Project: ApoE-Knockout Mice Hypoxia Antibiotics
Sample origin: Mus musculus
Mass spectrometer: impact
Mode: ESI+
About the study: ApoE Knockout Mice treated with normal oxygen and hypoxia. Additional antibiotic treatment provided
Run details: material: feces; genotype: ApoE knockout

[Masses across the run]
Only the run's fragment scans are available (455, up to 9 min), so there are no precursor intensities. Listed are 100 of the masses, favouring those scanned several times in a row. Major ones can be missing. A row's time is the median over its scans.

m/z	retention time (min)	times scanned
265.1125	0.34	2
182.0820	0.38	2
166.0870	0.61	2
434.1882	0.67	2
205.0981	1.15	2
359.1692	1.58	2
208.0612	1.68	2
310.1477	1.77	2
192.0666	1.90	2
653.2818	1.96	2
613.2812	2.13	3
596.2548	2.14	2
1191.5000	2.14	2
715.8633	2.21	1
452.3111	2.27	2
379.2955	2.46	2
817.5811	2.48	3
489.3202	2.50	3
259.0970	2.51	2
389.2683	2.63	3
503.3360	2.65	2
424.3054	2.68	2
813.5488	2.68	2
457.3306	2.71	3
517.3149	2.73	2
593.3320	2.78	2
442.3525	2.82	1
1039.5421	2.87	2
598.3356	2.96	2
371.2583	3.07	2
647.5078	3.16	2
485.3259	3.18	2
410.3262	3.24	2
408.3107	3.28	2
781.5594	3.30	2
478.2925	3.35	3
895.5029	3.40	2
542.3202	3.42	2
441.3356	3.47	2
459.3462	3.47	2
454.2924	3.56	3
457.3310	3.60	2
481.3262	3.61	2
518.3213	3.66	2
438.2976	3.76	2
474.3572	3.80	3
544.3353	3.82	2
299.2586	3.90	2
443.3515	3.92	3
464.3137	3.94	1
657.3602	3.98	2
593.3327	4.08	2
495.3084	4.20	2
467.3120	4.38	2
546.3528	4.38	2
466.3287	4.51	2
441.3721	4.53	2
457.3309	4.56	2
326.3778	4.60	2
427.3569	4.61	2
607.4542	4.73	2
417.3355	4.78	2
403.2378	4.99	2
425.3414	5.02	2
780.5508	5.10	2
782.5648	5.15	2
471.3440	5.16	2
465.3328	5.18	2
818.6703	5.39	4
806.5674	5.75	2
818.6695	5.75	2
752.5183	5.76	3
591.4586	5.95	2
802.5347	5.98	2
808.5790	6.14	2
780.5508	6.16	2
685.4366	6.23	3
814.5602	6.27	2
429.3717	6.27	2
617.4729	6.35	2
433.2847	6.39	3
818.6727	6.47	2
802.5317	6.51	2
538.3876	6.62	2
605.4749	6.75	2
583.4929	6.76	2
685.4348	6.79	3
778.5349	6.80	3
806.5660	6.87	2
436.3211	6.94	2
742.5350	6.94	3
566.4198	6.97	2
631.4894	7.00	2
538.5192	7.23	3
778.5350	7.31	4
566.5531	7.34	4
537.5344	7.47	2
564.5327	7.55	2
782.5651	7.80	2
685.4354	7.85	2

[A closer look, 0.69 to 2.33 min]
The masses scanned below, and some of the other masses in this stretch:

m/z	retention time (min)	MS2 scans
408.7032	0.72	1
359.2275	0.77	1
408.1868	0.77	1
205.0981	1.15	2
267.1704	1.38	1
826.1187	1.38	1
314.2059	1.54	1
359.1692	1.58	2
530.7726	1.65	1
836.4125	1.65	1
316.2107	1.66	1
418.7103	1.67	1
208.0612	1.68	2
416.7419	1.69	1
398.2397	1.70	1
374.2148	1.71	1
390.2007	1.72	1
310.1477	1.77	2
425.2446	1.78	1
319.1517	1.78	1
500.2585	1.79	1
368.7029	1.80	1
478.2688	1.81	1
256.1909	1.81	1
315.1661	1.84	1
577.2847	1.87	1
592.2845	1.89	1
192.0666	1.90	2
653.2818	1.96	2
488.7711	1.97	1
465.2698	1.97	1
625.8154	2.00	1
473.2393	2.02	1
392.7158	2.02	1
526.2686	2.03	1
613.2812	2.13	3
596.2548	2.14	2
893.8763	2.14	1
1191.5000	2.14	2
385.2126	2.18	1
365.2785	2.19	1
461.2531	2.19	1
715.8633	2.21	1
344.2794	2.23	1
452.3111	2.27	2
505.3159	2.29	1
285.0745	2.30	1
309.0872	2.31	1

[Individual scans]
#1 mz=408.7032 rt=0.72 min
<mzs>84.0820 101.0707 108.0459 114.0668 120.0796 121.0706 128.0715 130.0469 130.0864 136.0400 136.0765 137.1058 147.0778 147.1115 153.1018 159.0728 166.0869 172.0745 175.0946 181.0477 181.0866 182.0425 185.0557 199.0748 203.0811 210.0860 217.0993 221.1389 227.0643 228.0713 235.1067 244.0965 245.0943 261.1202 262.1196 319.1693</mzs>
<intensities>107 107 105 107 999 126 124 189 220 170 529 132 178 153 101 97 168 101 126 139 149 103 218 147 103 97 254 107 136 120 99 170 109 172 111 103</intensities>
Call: By mass alone: 136.0765 C8H10NO+, 128.0715 C6H10NO2+, 101.0707 C4H9N2O+. Commonly read as 136.0765 (tyrosine immonium), though other structures fit.

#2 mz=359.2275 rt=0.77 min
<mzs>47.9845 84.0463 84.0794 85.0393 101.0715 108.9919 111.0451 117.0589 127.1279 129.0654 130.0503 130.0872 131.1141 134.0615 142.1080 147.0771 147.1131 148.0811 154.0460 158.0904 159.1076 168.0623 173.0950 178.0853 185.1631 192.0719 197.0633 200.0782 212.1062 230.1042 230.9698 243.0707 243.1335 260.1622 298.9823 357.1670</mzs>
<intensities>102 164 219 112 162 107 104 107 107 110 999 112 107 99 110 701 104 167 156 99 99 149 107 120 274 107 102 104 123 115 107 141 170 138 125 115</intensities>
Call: C16H31N4O5+; most likely C16H30N4O5 as [M+H]+. No structure assigned. A better scan would help confirm this.
Chance of each structure for C16H30N4O5 [M+H]+: Val-Leu-Gln, CC(C)CC(NC(=O)C(N)C(C)C)C(=O)NC(CCC(N)=O)C(=O)O (0.24); Val-Ile-Gln, CCC(C)C(NC(=O)C(N)C(C)C)C(=O)NC(CCC(N)=O)C(=O)O (0.09); something else (0.67)
Peak formulas, by exact mass: 243.1335 C11H19N2O4+ (loss of C5H12N2O); 230.1042 C13H14N2O2+•; 212.1062 C14H14NO+; 200.0782 C8H12N2O4+•; 178.0853 C8H10N4O+•; 173.0950 C10H11N3+•; 168.0623 C3H10N3O5+ (loss of C13H21N); 147.1131 C6H15N2O2+; 147.0771 C5H11N2O3+; 130.0872 C6H12NO2+; 130.0503 C5H8NO3+; 129.0654 C5H9N2O2+; 111.0451 C6H7O2+; 101.0715 C4H9N2O+; 85.0393 C3H5N2O+

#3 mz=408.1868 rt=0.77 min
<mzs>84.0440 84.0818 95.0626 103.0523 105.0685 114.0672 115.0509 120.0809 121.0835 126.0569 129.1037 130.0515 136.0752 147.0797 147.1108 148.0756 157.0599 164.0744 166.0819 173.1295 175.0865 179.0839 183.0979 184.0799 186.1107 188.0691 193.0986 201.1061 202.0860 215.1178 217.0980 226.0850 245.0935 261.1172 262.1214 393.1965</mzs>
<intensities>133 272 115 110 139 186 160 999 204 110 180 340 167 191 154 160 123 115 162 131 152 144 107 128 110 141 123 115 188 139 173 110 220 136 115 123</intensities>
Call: Mass differences fit C12H20O10 to 84.0818. By mass alone: 120.0809 C8H10N+, 84.0818 C5H10N+, 84.0440 C4H6NO+. Commonly read as 120.0809 (phenylalanine immonium), 84.0818 (lysine or pipecolate immonium), though other structures fit.

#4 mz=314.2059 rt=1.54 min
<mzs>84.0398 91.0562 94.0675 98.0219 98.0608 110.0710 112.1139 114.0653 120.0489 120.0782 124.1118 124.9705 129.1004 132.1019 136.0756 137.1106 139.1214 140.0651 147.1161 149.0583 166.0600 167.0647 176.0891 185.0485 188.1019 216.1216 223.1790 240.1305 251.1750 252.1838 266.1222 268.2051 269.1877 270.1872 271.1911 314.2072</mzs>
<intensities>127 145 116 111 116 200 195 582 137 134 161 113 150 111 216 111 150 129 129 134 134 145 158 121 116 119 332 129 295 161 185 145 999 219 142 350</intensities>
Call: Tentative composition C15H28N3O4+. The call may need more than this one scan.

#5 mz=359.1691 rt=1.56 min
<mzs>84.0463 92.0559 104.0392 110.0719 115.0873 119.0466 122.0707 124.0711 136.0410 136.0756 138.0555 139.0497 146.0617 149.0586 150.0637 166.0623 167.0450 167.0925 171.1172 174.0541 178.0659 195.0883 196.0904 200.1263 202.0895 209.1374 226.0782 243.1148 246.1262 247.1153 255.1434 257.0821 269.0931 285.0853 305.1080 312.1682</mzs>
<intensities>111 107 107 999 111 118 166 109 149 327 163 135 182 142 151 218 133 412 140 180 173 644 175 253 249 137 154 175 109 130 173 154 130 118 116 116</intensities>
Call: By mass alone: 171.1172 C13H15+, 139.0497 C6H7N2O2+, 138.0555 C7H8NO2+, 122.0707 C6H8N3+, 115.0873 C5H11N2O+.

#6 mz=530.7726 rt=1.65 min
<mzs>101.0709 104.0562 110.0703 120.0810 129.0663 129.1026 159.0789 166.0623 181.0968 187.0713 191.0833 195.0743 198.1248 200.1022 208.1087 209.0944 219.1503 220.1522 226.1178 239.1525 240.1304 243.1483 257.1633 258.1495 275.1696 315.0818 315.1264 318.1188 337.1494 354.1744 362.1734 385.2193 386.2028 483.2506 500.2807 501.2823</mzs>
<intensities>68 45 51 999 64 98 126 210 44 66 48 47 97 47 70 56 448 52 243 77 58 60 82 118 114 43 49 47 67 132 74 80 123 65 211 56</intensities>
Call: By mass alone: 120.0810 C8H10N+, 101.0709 C4H9N2O+. Commonly read as 120.0810 (phenylalanine immonium), though other structures fit.

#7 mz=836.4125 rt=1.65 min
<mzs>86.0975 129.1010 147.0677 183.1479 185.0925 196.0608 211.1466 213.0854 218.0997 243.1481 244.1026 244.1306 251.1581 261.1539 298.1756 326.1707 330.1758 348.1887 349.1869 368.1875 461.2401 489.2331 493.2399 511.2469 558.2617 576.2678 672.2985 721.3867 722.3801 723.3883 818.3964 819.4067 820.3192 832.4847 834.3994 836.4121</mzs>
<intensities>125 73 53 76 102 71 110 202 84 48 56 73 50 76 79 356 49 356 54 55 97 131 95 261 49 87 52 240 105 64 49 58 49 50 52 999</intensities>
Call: By mass alone: 86.0975 C5H12N+. Commonly read as 86.0975 (leucine or isoleucine immonium), though other structures fit.

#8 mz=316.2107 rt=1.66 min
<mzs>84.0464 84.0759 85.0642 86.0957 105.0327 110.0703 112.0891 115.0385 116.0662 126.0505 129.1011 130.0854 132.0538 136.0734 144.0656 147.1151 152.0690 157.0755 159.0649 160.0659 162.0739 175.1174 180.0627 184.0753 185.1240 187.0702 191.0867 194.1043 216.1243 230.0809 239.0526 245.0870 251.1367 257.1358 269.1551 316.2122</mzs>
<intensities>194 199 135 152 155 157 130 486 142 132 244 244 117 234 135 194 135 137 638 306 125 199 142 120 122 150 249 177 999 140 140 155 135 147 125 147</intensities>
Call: Tentative composition C16H30NO5+. Some main peaks are unassigned, so the spectrum may be mixed.

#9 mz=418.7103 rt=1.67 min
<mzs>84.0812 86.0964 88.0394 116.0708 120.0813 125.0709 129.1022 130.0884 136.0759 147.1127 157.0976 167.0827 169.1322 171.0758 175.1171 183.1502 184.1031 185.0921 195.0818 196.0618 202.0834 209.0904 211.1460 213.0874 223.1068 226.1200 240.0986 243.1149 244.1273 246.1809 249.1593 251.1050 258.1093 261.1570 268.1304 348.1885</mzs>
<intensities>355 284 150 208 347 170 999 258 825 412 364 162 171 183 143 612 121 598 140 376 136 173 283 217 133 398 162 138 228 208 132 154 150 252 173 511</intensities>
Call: By mass alone: 147.1127 C6H15N2O2+, 120.0813 C8H10N+, 116.0708 C5H10NO2+, 88.0394 C3H6NO2+, 86.0964 C5H12N+, 84.0812 C5H10N+. Commonly read as 120.0813 (phenylalanine immonium), 86.0964 (leucine or isoleucine immonium), 84.0812 (lysine or pipecolate immonium), though other structures fit.

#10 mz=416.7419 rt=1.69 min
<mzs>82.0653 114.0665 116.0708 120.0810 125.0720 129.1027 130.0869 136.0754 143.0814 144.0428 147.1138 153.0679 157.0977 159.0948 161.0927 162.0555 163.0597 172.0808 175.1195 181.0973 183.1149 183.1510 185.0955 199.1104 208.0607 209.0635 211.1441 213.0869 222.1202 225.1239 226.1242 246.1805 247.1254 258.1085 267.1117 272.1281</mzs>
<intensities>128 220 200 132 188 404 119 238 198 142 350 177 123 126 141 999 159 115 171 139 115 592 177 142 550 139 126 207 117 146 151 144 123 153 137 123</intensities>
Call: By mass alone: 143.0814 C6H11N2O2+, 130.0869 C6H12NO2+, 129.1027 C6H13N2O+, 125.0720 C6H9N2O+, 120.0810 C8H10N+, 116.0708 C5H10NO2+, 82.0653 C5H8N+.

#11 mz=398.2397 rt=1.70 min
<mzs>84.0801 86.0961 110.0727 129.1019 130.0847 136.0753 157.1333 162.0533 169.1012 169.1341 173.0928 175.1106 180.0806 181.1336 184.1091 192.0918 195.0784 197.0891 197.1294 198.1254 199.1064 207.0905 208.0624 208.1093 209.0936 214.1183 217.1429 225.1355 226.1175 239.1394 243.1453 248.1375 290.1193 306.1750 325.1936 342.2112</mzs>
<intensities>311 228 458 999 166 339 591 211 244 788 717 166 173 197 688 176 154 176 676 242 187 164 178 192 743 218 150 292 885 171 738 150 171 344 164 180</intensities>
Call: By mass alone: 169.1341 C9H17N2O+, 169.1012 C13H13+, 86.0961 C5H12N+, 84.0801 C5H10N+. Commonly read as 86.0961 (leucine or isoleucine immonium), 84.0801 (lysine or pipecolate immonium), though other structures fit. Ranked ion formulas (unconfirmed): C18H32N5O5+, score 0.08.

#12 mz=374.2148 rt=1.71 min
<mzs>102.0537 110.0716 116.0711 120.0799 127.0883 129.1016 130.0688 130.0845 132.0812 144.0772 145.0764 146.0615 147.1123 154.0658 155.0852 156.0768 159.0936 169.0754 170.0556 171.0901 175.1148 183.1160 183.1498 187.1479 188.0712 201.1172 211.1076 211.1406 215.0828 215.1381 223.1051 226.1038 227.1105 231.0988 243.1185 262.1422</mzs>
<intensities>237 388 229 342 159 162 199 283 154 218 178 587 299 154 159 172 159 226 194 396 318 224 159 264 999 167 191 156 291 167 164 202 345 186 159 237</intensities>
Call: By mass alone: 170.0556 C6H8N3O3+, 155.0852 C12H11+, 147.1123 C6H15N2O2+, 132.0812 C9H10N+, 116.0711 C5H10NO2+.

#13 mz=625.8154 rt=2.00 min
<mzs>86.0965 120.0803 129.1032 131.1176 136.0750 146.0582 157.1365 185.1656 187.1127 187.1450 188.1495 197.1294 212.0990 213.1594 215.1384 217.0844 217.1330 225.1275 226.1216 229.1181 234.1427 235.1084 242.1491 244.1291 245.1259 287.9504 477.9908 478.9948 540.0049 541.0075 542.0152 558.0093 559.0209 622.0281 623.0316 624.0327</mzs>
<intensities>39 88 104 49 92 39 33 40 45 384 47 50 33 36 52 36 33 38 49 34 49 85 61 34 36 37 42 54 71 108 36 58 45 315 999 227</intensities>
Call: By mass alone: 129.1032 C6H13N2O+, 120.0803 C8H10N+.

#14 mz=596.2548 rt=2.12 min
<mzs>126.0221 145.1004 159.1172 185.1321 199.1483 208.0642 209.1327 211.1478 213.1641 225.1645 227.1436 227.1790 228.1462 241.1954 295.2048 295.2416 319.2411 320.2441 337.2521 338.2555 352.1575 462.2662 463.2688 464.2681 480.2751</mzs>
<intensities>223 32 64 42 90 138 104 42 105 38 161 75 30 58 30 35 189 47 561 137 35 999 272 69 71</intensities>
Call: Tentatively 3-Sulfocholyltaurine, CC(CCC(=O)NCCS(=O)(=O)O)C1CCC2C3C(O)CC4CC(OS(=O)(=O)O)CCC4(C)C3CC(O)C12C or a related isomer (C26H45NO10S2, [M+H]+). Likely class: Steroids and steroid derivatives.
Chance of each structure for C26H45NO10S2 [M+H]+: 3-Sulfocholyltaurine, CC(CCC(=O)NCCS(=O)(=O)O)C1CCC2C3C(O)CC4CC(OS(=O)(=O)O)CCC4(C)C3CC(O)C12C (0.40); CC(CCC(=O)NCCS(=O)(=O)O)C1CCC2C3C(OS(=O)(=O)O)CC4CC(O)CCC4(C)C3CC(O)C12C (0.13); CC(CCC(=O)NCCS(=O)(=O)O)C1CCC2C3C(OS(=O)(=O)O)C(O)C4CC(O)CCC4(C)C3CCC12C (0.06); something else (0.41)
Peak formulas, by exact mass: 337.2521 C24H33O+; 319.2411 C24H31+; 241.1954 C18H25+; 227.1790 C17H23+; 227.1436 C16H19O+; 213.1641 C16H21+; 211.1478 C16H19+; 209.1327 C16H17+; 208.0642 C7H14NO4S+; 199.1483 C15H19+; 185.1321 C14H17+; 159.1172 C12H15+; 126.0221 C2H8NO3S+

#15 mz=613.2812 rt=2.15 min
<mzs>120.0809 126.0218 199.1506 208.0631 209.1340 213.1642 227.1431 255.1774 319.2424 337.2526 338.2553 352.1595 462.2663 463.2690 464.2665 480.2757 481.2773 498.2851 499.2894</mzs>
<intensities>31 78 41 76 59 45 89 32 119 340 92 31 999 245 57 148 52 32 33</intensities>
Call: Appears at about the same time as scan 14, and together they fit one molecule, C26H45NO10S2, as [M+H]+ there and [M+NH4]+ here. Tentatively 3-Sulfocholyltaurine, CC(CCC(=O)NCCS(=O)(=O)O)C1CCC2C3C(O)CC4CC(OS(=O)(=O)O)CCC4(C)C3CC(O)C12C or a related isomer (C26H45NO10S2, [M+NH4]+). Likely class: Steroids and steroid derivatives.
Chance of each structure for C26H45NO10S2 [M+NH4]+: 3-Sulfocholyltaurine, CC(CCC(=O)NCCS(=O)(=O)O)C1CCC2C3C(O)CC4CC(OS(=O)(=O)O)CCC4(C)C3CC(O)C12C (0.28); CC(CCC(=O)NCCS(=O)(=O)O)C1CCC2C3C(OS(=O)(=O)O)CC4CC(O)CCC4(C)C3CC(O)C12C (0.14); CC(CCC(=O)NCCS(=O)(=O)O)C1CCC2C3C(O)CC4CC(O)CCC4(C)C3CC(OS(=O)(=O)O)C12C (in silico) (0.03); something else (0.55)
Peak formulas, by exact mass: 227.1431 C16H19O+; 213.1642 C16H21+; 209.1340 C16H17+; 199.1506 C12H23S+; 126.0218 C2H8NO3S+

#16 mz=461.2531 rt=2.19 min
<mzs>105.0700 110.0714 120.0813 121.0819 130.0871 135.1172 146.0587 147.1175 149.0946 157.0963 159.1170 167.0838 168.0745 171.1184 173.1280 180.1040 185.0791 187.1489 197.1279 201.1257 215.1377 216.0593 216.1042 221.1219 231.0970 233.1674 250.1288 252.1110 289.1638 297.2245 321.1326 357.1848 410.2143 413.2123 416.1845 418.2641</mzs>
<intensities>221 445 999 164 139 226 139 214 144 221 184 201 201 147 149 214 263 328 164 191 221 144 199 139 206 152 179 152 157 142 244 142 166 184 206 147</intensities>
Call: By mass alone: 159.1170 C12H15+, 147.1175 C11H15+, 135.1172 C10H15+, 130.0871 C6H12NO2+, 120.0813 C8H10N+, 105.0700 C8H9+. Commonly read as 120.0813 (phenylalanine immonium), though other structures fit.

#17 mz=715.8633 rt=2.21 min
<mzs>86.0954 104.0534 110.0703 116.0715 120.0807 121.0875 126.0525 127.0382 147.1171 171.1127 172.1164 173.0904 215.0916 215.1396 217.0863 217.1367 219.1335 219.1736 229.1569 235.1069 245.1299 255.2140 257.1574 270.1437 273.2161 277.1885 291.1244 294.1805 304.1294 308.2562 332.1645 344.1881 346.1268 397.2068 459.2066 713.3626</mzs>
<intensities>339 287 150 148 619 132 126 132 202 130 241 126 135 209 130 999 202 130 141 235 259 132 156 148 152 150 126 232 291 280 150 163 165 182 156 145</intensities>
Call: By mass alone: 147.1171 C11H15+, 120.0807 C8H10N+, 116.0715 C5H10NO2+. Commonly read as 120.0807 (phenylalanine immonium), though other structures fit.

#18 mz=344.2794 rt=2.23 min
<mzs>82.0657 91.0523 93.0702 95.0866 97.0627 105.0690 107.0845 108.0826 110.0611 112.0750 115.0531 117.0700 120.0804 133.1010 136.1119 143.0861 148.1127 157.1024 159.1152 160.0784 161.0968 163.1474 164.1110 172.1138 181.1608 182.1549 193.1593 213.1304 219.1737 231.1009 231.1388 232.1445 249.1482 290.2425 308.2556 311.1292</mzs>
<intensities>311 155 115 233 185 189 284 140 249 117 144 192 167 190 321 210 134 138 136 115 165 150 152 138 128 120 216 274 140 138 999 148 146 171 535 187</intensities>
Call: Tentative composition C19H38NO4+.

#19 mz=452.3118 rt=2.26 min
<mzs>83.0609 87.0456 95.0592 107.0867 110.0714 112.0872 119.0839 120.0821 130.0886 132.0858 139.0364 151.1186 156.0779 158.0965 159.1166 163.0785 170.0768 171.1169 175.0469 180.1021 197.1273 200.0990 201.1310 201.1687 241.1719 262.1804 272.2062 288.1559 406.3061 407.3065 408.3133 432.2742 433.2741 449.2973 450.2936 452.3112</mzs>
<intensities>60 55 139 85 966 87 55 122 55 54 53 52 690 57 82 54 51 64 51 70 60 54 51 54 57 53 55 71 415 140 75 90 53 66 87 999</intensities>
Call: C24H42N3O5+; most likely C24H41N3O5 as [M+H]+. No structure assigned.
Chance of each structure for C24H41N3O5 [M+H]+: O=C(O)CCCCCCCCCCCCCCCCC(=O)NC(Cc1cnc[nH]1)C(=O)O (in silico) (0.11); something else (0.89)
Peak formulas, by exact mass: 452.3112 C24H42N3O5+ (precursor); 406.3061 C23H40N3O3+ (loss of CH2O2); 288.1559 C12H22N3O5+ (loss of C12H20); 262.1804 C16H24NO2+ (loss of C8H18N2O3); 180.1021 C10H14NO2+; 171.1169 C13H15+; 170.0768 C3H12N3O5+; 159.1166 C12H15+; 158.0965 C11H12N+; 112.0872 C5H10N3+; 110.0714 C5H8N3+; 83.0609 C4H7N2+

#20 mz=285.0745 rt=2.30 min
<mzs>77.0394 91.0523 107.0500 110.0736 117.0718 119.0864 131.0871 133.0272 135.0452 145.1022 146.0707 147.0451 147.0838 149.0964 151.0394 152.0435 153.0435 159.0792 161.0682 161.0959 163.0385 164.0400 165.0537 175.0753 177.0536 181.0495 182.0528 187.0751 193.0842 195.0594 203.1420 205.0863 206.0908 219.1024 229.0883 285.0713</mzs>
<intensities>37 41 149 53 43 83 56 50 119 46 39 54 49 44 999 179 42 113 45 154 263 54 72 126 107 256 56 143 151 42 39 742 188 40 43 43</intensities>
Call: Tentative composition C16H13O5+.
Peak formulas, by exact mass: 187.0751 C12H11O2+ (loss of C4H2O3); 181.0495 C9H9O4+ (loss of C7H4O); 165.0537 C9H9O3+ (loss of C7H4O2); 163.0385 C9H7O3+ (loss of C7H6O2); 151.0394 C8H7O3+ (loss of C8H6O2); 147.0451 C9H7O2+ (loss of C7H6O3); 135.0452 C8H7O2+ (loss of C8H6O3); 107.0500 C7H7O+ (loss of C9H6O4)

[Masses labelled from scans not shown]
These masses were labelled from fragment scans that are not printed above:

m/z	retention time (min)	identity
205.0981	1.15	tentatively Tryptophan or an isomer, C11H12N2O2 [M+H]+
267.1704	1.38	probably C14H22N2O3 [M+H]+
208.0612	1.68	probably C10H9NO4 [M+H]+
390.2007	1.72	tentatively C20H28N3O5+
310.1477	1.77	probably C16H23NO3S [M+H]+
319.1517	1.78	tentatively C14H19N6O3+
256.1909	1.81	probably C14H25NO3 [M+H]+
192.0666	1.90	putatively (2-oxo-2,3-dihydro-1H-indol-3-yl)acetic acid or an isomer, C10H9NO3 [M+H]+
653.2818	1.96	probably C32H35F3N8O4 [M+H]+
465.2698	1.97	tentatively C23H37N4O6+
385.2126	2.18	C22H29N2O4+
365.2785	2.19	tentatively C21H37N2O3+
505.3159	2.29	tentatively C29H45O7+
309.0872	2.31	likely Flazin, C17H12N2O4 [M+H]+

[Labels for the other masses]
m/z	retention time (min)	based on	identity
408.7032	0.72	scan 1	unknown
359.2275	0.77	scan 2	probably C16H30N4O5 [M+H]+
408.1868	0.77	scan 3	unknown
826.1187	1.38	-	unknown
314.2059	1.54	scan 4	tentatively C15H28N3O4+
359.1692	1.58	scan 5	unknown
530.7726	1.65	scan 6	unknown
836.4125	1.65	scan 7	unknown
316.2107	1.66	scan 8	tentatively C16H30NO5+ (the spectrum may be mixed)
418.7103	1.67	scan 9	unknown
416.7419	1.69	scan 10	unknown
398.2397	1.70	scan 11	unknown
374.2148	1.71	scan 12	unknown
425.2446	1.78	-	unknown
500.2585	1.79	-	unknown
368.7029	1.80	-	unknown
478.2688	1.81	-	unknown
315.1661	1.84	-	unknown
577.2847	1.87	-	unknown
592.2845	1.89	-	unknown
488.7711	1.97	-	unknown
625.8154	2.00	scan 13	unknown
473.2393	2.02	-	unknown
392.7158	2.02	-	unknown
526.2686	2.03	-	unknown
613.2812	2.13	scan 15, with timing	probably [M+NH4]+ of the molecule that gives 596.2548 (tentatively 3-Sulfocholyltaurine or an isomer)
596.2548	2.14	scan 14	tentatively 3-Sulfocholyltaurine or an isomer, C26H45NO10S2 [M+H]+
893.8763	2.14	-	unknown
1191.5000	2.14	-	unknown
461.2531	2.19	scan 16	unknown
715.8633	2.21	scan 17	unknown
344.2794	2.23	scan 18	tentatively C19H38NO4+
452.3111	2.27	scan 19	probably C24H41N3O5 [M+H]+
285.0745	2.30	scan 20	tentatively C16H13O5+

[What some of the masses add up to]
- At 2.14 min, 2 masses probably come from one molecule, tentatively 3-Sulfocholyltaurine or an isomer (C26H45NO10S2): 596.2548 [M+H]+ and 613.2812 [M+NH4]+.